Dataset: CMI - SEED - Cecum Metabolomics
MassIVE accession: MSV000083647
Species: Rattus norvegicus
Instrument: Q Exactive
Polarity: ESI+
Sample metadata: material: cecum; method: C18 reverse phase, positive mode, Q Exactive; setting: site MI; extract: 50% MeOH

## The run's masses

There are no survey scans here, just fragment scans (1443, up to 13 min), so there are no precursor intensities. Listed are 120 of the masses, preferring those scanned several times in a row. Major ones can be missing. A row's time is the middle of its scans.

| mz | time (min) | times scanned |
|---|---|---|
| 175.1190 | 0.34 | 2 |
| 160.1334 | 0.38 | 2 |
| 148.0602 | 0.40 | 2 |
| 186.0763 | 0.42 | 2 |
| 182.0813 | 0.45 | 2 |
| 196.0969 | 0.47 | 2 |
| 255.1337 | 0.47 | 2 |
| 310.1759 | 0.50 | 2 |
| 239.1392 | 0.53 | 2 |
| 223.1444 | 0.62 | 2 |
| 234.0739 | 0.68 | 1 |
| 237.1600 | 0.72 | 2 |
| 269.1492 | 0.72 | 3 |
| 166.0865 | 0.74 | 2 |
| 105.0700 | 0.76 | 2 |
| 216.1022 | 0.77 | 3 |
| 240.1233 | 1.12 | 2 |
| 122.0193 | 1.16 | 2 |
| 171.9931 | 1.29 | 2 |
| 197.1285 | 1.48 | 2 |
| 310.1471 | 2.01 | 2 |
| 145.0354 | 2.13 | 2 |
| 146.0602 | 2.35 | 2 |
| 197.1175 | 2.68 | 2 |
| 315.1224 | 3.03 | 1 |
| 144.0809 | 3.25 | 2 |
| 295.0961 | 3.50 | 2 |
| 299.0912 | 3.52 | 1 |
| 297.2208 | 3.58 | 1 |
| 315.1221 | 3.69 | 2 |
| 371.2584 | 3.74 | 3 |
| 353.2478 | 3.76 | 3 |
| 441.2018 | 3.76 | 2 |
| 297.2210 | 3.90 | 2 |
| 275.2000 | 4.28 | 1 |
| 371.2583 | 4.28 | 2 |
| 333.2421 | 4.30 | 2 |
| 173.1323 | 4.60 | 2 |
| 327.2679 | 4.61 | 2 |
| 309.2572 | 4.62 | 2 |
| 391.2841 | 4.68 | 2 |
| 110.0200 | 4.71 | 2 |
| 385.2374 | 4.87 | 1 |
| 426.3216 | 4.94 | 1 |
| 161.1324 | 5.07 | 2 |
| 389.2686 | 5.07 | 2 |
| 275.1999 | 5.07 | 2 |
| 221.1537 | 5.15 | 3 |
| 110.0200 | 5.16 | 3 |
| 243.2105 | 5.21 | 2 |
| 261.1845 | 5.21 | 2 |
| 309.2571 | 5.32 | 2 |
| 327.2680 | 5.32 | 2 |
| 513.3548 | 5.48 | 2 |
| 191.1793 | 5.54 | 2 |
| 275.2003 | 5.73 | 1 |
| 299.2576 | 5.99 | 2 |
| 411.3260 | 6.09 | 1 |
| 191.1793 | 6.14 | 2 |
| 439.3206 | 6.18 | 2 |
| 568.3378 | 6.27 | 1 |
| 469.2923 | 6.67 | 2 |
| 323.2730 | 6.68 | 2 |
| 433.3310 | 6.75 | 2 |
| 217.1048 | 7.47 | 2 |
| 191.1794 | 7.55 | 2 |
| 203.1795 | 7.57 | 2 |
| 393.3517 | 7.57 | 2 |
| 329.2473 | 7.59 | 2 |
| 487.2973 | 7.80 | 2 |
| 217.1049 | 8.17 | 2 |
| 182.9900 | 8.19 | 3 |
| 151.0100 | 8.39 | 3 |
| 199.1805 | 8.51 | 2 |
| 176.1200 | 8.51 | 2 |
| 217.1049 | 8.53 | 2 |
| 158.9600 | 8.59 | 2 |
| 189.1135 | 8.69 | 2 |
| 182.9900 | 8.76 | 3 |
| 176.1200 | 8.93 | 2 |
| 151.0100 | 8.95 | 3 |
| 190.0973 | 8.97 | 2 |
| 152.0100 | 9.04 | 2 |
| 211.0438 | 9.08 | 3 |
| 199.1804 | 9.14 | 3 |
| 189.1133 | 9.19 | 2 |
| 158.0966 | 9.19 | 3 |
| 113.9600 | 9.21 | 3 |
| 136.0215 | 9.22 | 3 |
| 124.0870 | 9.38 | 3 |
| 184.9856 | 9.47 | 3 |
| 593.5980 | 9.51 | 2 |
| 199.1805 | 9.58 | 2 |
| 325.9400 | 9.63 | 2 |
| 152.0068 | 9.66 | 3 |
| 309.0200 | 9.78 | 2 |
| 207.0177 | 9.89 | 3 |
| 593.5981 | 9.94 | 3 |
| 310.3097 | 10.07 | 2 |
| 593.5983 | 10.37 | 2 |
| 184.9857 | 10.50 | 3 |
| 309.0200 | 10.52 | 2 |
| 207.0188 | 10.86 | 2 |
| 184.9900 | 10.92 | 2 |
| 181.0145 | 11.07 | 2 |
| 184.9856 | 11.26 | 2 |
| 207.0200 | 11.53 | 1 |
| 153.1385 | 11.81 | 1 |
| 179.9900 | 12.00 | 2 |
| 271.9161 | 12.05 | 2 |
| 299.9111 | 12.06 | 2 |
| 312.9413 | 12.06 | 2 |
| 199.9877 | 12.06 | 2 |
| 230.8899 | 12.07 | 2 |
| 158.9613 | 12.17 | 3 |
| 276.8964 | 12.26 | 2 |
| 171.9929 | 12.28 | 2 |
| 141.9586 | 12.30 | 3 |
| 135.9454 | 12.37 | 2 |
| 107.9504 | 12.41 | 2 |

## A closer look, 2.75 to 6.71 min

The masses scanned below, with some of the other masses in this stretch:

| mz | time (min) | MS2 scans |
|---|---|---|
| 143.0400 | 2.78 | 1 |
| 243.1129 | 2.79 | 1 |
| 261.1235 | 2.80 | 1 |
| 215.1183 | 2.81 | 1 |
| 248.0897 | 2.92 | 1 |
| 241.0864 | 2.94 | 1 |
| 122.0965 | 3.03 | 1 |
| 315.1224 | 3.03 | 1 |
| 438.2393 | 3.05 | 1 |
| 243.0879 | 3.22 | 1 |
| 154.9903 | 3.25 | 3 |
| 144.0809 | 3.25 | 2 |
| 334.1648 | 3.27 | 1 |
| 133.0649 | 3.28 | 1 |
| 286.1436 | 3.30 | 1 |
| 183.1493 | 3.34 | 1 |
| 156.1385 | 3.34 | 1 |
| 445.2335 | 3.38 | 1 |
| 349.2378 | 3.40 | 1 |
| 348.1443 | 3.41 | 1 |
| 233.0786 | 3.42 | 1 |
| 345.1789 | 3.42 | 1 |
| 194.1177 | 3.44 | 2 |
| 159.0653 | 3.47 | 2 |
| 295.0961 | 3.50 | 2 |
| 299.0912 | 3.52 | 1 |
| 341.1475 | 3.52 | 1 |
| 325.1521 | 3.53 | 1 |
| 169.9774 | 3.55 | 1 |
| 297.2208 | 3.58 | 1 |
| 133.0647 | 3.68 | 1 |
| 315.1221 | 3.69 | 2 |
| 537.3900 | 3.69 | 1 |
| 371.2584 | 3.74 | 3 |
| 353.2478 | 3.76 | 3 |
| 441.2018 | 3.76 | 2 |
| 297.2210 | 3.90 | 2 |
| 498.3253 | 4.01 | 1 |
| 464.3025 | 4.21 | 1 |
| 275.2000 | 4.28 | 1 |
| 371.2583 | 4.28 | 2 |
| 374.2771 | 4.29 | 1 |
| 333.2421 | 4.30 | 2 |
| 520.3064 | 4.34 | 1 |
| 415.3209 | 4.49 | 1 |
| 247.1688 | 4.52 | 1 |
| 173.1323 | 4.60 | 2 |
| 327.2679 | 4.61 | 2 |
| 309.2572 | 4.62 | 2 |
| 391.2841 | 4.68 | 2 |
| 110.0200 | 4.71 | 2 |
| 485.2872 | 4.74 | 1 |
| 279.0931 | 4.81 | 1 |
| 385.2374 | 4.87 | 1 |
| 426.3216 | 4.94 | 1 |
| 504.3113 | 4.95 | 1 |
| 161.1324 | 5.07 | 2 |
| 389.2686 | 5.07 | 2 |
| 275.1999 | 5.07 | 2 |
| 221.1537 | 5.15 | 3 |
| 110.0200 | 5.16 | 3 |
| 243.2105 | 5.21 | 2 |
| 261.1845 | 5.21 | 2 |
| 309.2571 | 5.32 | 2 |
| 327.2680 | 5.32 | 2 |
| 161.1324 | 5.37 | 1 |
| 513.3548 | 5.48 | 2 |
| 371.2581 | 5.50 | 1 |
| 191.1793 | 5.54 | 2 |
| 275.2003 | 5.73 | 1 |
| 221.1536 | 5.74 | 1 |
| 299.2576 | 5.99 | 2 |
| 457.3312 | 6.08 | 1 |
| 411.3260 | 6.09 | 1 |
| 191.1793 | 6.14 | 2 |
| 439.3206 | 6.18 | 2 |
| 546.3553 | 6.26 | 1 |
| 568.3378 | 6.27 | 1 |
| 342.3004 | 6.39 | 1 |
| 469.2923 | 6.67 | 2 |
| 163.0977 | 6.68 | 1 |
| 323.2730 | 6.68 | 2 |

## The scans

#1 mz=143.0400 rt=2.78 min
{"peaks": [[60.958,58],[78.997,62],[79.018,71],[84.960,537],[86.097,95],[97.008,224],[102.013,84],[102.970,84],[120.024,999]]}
Unassigned.

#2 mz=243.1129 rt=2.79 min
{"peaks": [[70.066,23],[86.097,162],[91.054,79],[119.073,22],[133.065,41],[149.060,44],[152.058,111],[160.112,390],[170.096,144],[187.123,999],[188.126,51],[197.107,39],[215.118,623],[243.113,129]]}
Composition C14H15N2O2+; not identified further. (p = 0.99).
Annotated peaks: m/z 243.113 C14H15N2O2+ precursor | m/z 215.118 C13H15N2O+ (loss of CO) | m/z 187.123 C12H15N2+ (loss of C2O2) | m/z 170.096 C12H12N+ (loss of C2H3NO2) | m/z 160.112 C11H14N+ (loss of C3HNO2) | m/z 152.058 C7H8N2O2+• | m/z 149.060 C9H9O2+ (loss of C5H6N2) | m/z 133.065 C9H9O+ | m/z 91.054 C7H7+

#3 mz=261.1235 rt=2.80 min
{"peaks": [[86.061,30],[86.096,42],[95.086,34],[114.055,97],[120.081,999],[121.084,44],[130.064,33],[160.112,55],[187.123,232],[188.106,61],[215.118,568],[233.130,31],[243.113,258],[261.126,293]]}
Likely cyclo(-L-Phe-D-6-Hyp), O=C1C(Cc2ccccc2)N=C(O)C2(O)CCCN12 or a close isomer (C14H16N2O3, [M+H]+). (p = 0.72).
Annotated peaks: m/z 261.126 C14H17N2O3+ precursor | m/z 243.113 C14H15N2O2+ (loss of H2O) | m/z 215.118 C13H15N2O+ (loss of CH2O2) | m/z 188.106 C12H14NO+ (loss of C2H3NO2) | m/z 187.123 C12H15N2+ (loss of C2H2O3) | m/z 160.112 C11H14N+ | m/z 120.081 C8H10N+ | m/z 114.055 C5H8NO2+ | m/z 86.096 C5H12N+

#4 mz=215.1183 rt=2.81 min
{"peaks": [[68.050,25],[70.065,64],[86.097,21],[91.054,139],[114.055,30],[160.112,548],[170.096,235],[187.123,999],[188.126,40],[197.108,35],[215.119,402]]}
Composition C13H15N2O+; not identified further. (p = 0.97).
Annotated peaks: m/z 215.119 C13H15N2O+ precursor | m/z 187.123 C12H15N2+ (loss of CO) | m/z 170.096 C12H12N+ (loss of CH3NO) | m/z 160.112 C11H14N+ (loss of C2HNO) | m/z 91.054 C7H7+ | m/z 70.065 C4H8N+

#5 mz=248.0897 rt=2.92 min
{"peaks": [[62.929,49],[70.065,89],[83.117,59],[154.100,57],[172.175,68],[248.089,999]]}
Composition C11H15NNaO4+; not identified further. Another ion of the same compound would help confirm this.

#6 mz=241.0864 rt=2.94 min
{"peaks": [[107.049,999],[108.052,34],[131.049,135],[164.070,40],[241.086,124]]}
Likely formula C15H12O3 ([M+H]+, ion C15H13O3+). (p = 0.76).
Annotated peaks: m/z 241.086 C15H13O3+ precursor | m/z 131.049 C9H7O+ | m/z 107.049 C7H7O+
Possible structures (probability): Phenoxodiol, Oc1ccc(C2=Cc3ccc(O)cc3OC2)cc1 as [M+H]+ 0.26 | 6a,11a-dihydro-6H-[1]benzofuro[3,2-c]chromen-3-ol, Oc1ccc2c(c1)OCC1c3ccccc3OC21 as [M+H]+ 0.06 | tetrahydrodaidzein, Oc1ccc(C2COc3cc(O)ccc3C2O)cc1 as [M+H-H2O]+ 0.04 | 4-(2H-chromen-3-yl)benzene-1,3-diol, Oc1ccc(C2=Cc3ccccc3OC2)c(O)c1 as [M+H]+ 0.04 | something else 0.60

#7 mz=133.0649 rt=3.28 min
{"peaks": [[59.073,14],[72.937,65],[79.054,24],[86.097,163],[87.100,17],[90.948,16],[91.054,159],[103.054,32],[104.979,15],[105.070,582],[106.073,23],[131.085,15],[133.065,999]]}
Precursor loses CO to 105.070, C2H2O to 91.054. Low-mass fragments fit 105.070 C8H9+, 103.054 C8H7+, 91.054 C7H7+, 86.097 C5H12N+.

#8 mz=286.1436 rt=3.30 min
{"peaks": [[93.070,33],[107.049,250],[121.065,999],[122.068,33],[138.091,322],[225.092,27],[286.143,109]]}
[M+H]+ of C17H19NO3, probably 3-(4-hydroxyphenyl)-N-[2-(4-hydroxyphenyl)ethyl]propanamide, O=C(CCc1ccc(O)cc1)NCCc1ccc(O)cc1. (p = 0.72).
Annotated peaks: m/z 286.143 C17H20NO3+ precursor | m/z 138.091 C8H12NO+ | m/z 121.065 C8H9O+ | m/z 107.049 C7H7O+ hydroxybenzyl
Possible structures for C17H19NO3 [M+H]+ (probability): 3-(4-hydroxyphenyl)-N-[2-(4-hydroxyphenyl)ethyl]propanamide, O=C(CCc1ccc(O)cc1)NCCc1ccc(O)cc1 0.72 | something else 0.28

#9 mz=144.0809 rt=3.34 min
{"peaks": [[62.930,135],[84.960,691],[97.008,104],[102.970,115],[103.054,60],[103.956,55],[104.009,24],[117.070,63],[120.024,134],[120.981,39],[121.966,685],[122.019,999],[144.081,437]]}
Reads as inorganic or metal-containing ion. This scan alone may not settle the call. (p = 0.78)

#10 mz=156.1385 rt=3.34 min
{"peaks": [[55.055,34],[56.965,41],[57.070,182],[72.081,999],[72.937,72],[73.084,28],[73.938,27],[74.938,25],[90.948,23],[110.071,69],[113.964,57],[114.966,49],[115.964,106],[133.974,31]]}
Likely formula C9H17NO ([M+H]+, ion C9H18NO+). (p = 0.83).
Annotated peaks: m/z 72.081 C4H10N+ (loss of C5H8O) | m/z 57.070 C4H9+ (loss of C5H9NO)

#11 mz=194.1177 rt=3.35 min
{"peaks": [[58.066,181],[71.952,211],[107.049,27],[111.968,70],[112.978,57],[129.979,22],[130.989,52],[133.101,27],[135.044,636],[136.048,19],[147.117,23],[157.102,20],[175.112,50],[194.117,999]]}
Likely formula C11H16NO2 ([M]+, ion C11H16NO2+). (p = 0.80).
Annotated peaks: m/z 194.117 C11H16NO2+ precursor | m/z 135.044 C8H7O2+ (loss of C3H9N) | m/z 133.101 C10H13+ (loss of CH3NO2) | m/z 107.049 C7H7O+ (loss of C4H9NO) | m/z 58.066 C3H8N+
Possible structures for C11H16NO2 [M]+ (probability): (4-carboxyphenyl)methyl-trimethylazanium, C[N+](C)(C)Cc1ccc(C(=O)O)cc1 0.48 | (3-carboxyphenyl)methyl-trimethylazanium, C[N+](C)(C)Cc1cccc(C(=O)O)c1 0.03 | something else 0.49

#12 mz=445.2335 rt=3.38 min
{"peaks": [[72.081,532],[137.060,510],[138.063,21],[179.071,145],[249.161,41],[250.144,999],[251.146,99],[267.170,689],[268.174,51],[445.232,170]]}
Tentatively JBIR-94, COc1cc(CCC(=O)NCCCCNC(=O)CCc2ccc(O)c(OC)c2)ccc1O (C24H32N2O6, [M+H]+). (p = 0.70). Class: Phenols.
Annotated peaks: m/z 445.232 C24H33N2O6+ precursor | m/z 267.170 C14H23N2O3+ | m/z 250.144 C14H20NO3+ | m/z 179.071 C10H11O3+ | m/z 137.060 C8H9O2+ | m/z 72.081 C4H10N+
Possible structures for C24H32N2O6 [M+H]+ (probability): JBIR-94, COc1cc(CCC(=O)NCCCCNC(=O)CCc2ccc(O)c(OC)c2)ccc1O 0.70 | something else 0.30

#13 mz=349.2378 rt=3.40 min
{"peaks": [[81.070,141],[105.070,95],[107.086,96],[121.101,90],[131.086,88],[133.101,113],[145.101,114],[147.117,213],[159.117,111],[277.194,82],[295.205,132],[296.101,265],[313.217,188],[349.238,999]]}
Composition C21H33O4+; not identified further. (p = 0.94).
Annotated peaks: m/z 349.238 C21H33O4+ precursor | m/z 313.217 C21H29O2+ (loss of 2 H2O) | m/z 295.205 C21H27O+ (loss of 3 H2O) | m/z 277.194 C21H25+ | m/z 159.117 C12H15+ | m/z 147.117 C11H15+ | m/z 145.101 C11H13+ | m/z 133.101 C10H13+ | m/z 131.086 C10H11+ | m/z 121.101 C9H13+ | m/z 107.086 C8H11+ | m/z 105.070 C8H9+ | m/z 81.070 C6H9+

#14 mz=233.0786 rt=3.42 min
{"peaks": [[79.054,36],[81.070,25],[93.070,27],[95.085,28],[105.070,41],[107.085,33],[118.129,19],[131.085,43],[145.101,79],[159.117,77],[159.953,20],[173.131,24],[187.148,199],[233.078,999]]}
Likely formula C11H14O4 ([M+Na]+, ion C11H14NaO4+).

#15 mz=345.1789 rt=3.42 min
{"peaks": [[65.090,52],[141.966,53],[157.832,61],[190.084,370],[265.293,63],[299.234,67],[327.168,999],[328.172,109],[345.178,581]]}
Tentative composition C17H26N2NaO4+. This scan alone may not settle the call. (p = 0.70).
Annotated peaks: m/z 345.178 C17H26N2NaO4+ precursor | m/z 327.168 C17H24N2NaO3+ (loss of H2O) | m/z 190.084 C9H13NNaO2+

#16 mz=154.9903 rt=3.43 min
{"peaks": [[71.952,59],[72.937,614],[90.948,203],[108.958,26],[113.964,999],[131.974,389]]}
Reads as inorganic or metal-containing ion. (p = 0.80)

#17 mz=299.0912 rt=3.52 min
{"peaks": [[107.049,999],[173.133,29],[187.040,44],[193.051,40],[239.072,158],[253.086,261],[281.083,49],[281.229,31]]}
Likely formula C17H14O5 ([M+H]+, ion C17H15O5+). (p = 0.86).
Annotated peaks: m/z 253.086 C16H13O3+ (loss of CH2O2) | m/z 187.040 C11H7O3+ | m/z 107.049 C7H7O+
Possible structures for C17H14O5 [M+H]+ (probability): O=C1C=C(c2ccc(O)cc2O)C(Cc2ccc(O)cc2)O1 0.49 | O=C(O)C=C1c2ccc(O)cc2OC1Cc1ccc(O)cc1 0.04 | O=C1OC(Cc2ccc(O)cc2)C(c2ccc(O)cc2)=C1O 0.03 | something else 0.44

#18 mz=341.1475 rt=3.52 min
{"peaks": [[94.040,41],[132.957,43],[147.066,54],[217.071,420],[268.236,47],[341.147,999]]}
Tentative composition C17H22N2NaO4+. (p = 0.55).
Annotated peaks: m/z 341.147 C17H22N2NaO4+ precursor | m/z 217.071 C10H12NNaO3+• | m/z 147.066 C6H11O4+

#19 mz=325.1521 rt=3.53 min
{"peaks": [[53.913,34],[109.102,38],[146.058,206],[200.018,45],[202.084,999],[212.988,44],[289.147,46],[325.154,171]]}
Composition C17H22N2NaO3+; not identified further. Another ion of the same compound would help confirm this. (p = 0.97).
Annotated peaks: m/z 325.154 C17H22N2NaO3+ precursor | m/z 202.084 C10H13NNaO2+ | m/z 146.058 C7H9NNaO+

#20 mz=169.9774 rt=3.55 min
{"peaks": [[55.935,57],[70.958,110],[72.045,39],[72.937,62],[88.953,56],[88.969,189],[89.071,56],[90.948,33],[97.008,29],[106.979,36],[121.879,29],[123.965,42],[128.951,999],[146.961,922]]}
Reads as inorganic or metal-containing ion. (p = 0.80)

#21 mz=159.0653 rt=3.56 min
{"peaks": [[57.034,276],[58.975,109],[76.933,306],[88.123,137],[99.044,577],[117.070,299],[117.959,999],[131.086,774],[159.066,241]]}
Tentative composition C7H11O4+. This scan alone may not settle the call.

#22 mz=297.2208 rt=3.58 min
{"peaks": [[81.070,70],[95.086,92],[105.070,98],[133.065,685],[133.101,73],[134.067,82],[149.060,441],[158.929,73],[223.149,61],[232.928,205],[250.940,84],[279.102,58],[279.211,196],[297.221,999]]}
Composition C21H29O+; not identified further. This scan alone may not settle the call. (p = 0.94).
Annotated peaks: m/z 297.221 C21H29O+ precursor | m/z 279.211 C21H27+ (loss of H2O) | m/z 133.101 C10H13+ | m/z 133.065 C9H9O+ | m/z 105.070 C8H9+ | m/z 95.086 C7H11+ | m/z 81.070 C6H9+

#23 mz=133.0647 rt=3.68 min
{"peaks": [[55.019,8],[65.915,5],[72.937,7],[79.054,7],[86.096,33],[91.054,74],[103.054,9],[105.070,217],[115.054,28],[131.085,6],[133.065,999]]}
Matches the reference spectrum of cinnamaldehyde. Formula C9H8O, ion [M+H]+, structure C(=CC=O)c1ccccc1.
Annotated peaks: m/z 133.065 C9H9O+ precursor | m/z 115.054 C9H7+ (loss of H2O) | m/z 105.070 C8H9+ (loss of CO) | m/z 103.054 C8H7+ (loss of CH2O) | m/z 91.054 C7H7+ benzyl/tropylium | m/z 79.054 C6H7+ (loss of C3H2O) | m/z 55.019 C3H3O+ (loss of C6H6)

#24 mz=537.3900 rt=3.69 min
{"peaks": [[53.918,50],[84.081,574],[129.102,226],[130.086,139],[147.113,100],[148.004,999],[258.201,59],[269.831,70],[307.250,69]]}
Likely formula C30H52N2O6 ([M+H]+, ion C30H53N2O6+). (p = 0.91).
Annotated peaks: m/z 147.113 C6H15N2O2+ | m/z 130.086 C6H12NO2+ | m/z 129.102 C6H13N2O+ | m/z 84.081 C5H10N+

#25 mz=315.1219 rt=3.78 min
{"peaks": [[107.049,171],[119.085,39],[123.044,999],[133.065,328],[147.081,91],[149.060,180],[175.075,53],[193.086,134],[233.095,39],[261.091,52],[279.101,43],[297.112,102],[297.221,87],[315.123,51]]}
Likely formula C18H18O5 ([M+H]+, ion C18H19O5+). (p = 0.81).
Annotated peaks: m/z 315.123 C18H19O5+ precursor | m/z 297.112 C18H17O4+ (loss of H2O) | m/z 279.101 C18H15O3+ (loss of 2 H2O) | m/z 261.091 C18H13O2+ (loss of 3 H2O) | m/z 193.086 C11H13O3+ | m/z 175.075 C11H11O2+ | m/z 149.060 C9H9O2+ | m/z 147.081 C10H11O+ | m/z 133.065 C9H9O+ | m/z 123.044 C7H7O2+ | m/z 107.049 C7H7O+
Possible structures for C18H18O5 [M+H]+ (probability): 4-Hydroxyenterolactone, O=C1OCC(Cc2cccc(O)c2)C1Cc1ccc(O)c(O)c1 0.22 | something else 0.78

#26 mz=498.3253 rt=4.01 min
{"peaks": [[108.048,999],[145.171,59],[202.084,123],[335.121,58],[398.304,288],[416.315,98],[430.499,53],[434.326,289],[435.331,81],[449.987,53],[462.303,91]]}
Likely formula C27H47NO5S ([M+H]+, ion C27H48NO5S+). (p = 0.95).
Annotated peaks: m/z 462.303 C27H44NO3S+ (loss of 2 H2O) | m/z 434.326 C26H44NO4+ (loss of CH4OS) | m/z 416.315 C26H42NO3+ | m/z 108.048 C3H10NOS+
Possible structures for C27H47NO5S [M+H]+ (probability): CC(CCC(=O)NCCS(C)=O)C1CCC2C3C(O)CC4CC(O)CCC4(C)C3CC(O)C12C 0.30 | CC(CCC(=O)NCCS(C)=O)C1CCC2C3C(O)C(O)C4CC(O)CCC4(C)C3CCC12C (in silico) 0.08 | something else 0.62

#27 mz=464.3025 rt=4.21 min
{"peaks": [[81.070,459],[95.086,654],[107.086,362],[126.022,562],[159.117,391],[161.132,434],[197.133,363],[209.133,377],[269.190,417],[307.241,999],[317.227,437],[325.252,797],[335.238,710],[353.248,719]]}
Likely formula C26H41NO6 ([M+H]+, ion C26H42NO6+). (p = 0.95).
Annotated peaks: m/z 353.248 C24H33O2+ | m/z 335.238 C24H31O+ | m/z 325.252 C23H33O+ | m/z 317.227 C24H29+ | m/z 307.241 C23H31+ | m/z 269.190 C19H25O+ | m/z 209.133 C16H17+ | m/z 197.133 C15H17+ | m/z 161.132 C12H17+ | m/z 159.117 C12H15+ | m/z 107.086 C8H11+ | m/z 95.086 C7H11+ | m/z 81.070 C6H9+
Possible structures for C26H41NO6 [M+H]+ (probability): CC(=CCC(=O)NCC(=O)O)C1CCC2C3C(O)C(O)C4CC(O)CCC4(C)C3CCC12C (in silico) 0.11 | something else 0.89

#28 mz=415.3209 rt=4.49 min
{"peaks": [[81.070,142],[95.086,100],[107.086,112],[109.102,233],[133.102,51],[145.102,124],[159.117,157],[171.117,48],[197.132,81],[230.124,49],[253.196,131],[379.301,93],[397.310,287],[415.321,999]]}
Level 3: related to the [M+H-H2O]+ ion of cholestan-6-oxo-3,5-diol (LMST01010126), CC(C)CCCC(C)C1CCC2C3CC(=O)C4(O)CC(O)CCC4(C)C3CCC12C, with +O -H2 (+13.9793 Da). That gives C27H43O3+. The formula is firmer than the structure.
Annotated peaks: m/z 415.321 C27H43O3+ precursor | m/z 397.310 C27H41O2+ (loss of H2O) | m/z 379.301 C27H39O+ (loss of 2 H2O) | m/z 253.196 C19H25+ | m/z 171.117 C13H15+ | m/z 159.117 C12H15+ | m/z 145.102 C11H13+ | m/z 133.102 C10H13+ | m/z 109.102 C8H13+ | m/z 107.086 C8H11+ | m/z 95.086 C7H11+ | m/z 81.070 C6H9+

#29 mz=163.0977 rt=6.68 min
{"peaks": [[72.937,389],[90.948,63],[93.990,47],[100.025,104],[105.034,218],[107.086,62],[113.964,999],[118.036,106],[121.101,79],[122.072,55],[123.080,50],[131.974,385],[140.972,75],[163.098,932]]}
Tentative composition C8H11N4+. The call may need more than this one scan. Some main peaks are unassigned, so the spectrum may be mixed.

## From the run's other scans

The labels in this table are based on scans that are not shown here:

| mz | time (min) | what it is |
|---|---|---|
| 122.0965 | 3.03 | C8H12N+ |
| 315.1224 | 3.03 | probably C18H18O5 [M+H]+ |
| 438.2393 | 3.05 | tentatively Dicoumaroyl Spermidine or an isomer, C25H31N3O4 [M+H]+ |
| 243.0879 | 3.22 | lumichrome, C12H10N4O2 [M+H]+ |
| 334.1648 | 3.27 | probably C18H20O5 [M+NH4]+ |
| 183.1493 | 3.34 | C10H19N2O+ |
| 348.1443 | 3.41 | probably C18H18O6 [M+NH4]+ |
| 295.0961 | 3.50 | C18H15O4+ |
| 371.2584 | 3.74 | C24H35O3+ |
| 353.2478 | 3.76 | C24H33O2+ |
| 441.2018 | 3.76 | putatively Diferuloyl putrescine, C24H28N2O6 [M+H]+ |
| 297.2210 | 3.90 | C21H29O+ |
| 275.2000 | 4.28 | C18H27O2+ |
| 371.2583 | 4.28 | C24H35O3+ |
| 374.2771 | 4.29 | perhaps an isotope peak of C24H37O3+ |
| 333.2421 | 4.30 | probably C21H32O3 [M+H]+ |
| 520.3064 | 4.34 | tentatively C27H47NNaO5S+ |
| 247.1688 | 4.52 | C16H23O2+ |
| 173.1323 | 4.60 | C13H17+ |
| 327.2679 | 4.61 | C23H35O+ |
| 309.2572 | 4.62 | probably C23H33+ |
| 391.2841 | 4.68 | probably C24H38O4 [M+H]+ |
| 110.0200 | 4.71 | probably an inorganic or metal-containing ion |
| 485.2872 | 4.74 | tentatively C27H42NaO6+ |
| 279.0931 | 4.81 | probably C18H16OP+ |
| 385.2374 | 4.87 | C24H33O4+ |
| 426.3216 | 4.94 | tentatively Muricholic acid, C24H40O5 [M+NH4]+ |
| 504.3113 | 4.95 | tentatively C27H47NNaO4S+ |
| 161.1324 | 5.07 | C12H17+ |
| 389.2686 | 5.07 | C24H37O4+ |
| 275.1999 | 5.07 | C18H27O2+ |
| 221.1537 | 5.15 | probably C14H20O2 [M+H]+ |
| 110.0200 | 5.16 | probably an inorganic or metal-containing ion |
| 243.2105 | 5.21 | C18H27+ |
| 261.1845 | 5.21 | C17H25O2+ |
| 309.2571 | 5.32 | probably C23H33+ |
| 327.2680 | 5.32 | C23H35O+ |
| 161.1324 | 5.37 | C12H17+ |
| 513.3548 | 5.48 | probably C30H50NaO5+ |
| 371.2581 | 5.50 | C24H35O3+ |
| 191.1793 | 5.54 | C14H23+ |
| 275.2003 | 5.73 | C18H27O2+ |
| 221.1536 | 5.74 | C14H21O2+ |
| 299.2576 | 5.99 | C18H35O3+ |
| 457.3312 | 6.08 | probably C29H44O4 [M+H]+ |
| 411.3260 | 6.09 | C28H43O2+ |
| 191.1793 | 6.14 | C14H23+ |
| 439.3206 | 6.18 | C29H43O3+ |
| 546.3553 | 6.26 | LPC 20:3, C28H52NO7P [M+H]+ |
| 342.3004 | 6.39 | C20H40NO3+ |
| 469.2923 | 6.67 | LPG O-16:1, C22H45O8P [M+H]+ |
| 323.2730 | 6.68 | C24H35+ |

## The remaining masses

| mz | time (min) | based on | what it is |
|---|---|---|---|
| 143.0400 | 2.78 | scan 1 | not assigned |
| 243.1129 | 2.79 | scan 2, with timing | probably [M+H-H2O]+ of the molecule that gives 261.1235 (likely cyclo(-L-Phe-D-6-Hyp) or an isomer) |
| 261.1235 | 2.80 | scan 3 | likely cyclo(-L-Phe-D-6-Hyp) or an isomer, C14H16N2O3 [M+H]+ |
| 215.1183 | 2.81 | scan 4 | C13H15N2O+ |
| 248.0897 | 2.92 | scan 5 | probably C11H15NNaO4+ |
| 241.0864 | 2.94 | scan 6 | probably C15H12O3 [M+H]+ |
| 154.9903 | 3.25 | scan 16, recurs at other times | probably an inorganic or metal-containing ion (perhaps background, or a peak's tail) |
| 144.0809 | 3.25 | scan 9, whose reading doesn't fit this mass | not assigned |
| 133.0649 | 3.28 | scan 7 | not assigned |
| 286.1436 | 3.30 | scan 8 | likely 3-(4-hydroxyphenyl)-N-[2-(4-hydroxyphenyl)ethyl]propanamide, C17H19NO3 [M+H]+ |
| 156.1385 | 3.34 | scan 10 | probably C9H17NO [M+H]+ |
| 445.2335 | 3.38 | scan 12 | tentatively JBIR-94, C24H32N2O6 [M+H]+ |
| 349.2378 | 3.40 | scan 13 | C21H33O4+ |
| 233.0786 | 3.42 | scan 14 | probably C11H14O4 [M+Na]+ |
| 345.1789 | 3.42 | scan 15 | tentatively C17H26N2NaO4+ |
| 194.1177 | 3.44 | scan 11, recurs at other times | probably C11H16NO2 [M]+ (perhaps background, or a peak's tail) |
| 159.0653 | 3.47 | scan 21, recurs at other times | tentatively C7H11O4+ (perhaps background, or a peak's tail) |
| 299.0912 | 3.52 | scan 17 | probably C17H14O5 [M+H]+ |
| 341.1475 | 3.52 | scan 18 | tentatively C17H22N2NaO4+ |
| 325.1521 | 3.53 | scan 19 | probably C17H22N2NaO3+ |
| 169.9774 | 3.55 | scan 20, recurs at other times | probably an inorganic or metal-containing ion (perhaps background, or a peak's tail) |
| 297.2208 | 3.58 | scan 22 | probably C21H29O+ |
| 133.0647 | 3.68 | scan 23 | putatively cinnamaldehyde, C9H8O [M+H]+ |
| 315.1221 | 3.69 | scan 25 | probably C18H18O5 [M+H]+ |
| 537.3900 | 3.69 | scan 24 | probably C30H52N2O6 [M+H]+ |
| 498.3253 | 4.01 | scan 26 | probably C27H47NO5S [M+H]+ |
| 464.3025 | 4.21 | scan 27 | probably C26H41NO6 [M+H]+ |
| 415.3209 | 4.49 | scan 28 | C27H43O3+ |
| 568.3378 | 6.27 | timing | probably [M+Na]+ of the molecule that gives 546.3553 (LPC 20:3) |
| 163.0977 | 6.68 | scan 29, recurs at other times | tentatively C8H11N4+ (the spectrum may be mixed) (perhaps background, or a peak's tail) |

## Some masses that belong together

- At 2.80 min, 2 masses probably come from one molecule, likely cyclo(-L-Phe-D-6-Hyp) or an isomer (C14H16N2O3): 261.1235 [M+H]+ and 243.1129 [M+H-H2O]+.
- At 6.26 min, 2 masses probably come from one molecule, LPC 20:3 (C28H52NO7P): 546.3553 [M+H]+ and 568.3378 [M+Na]+.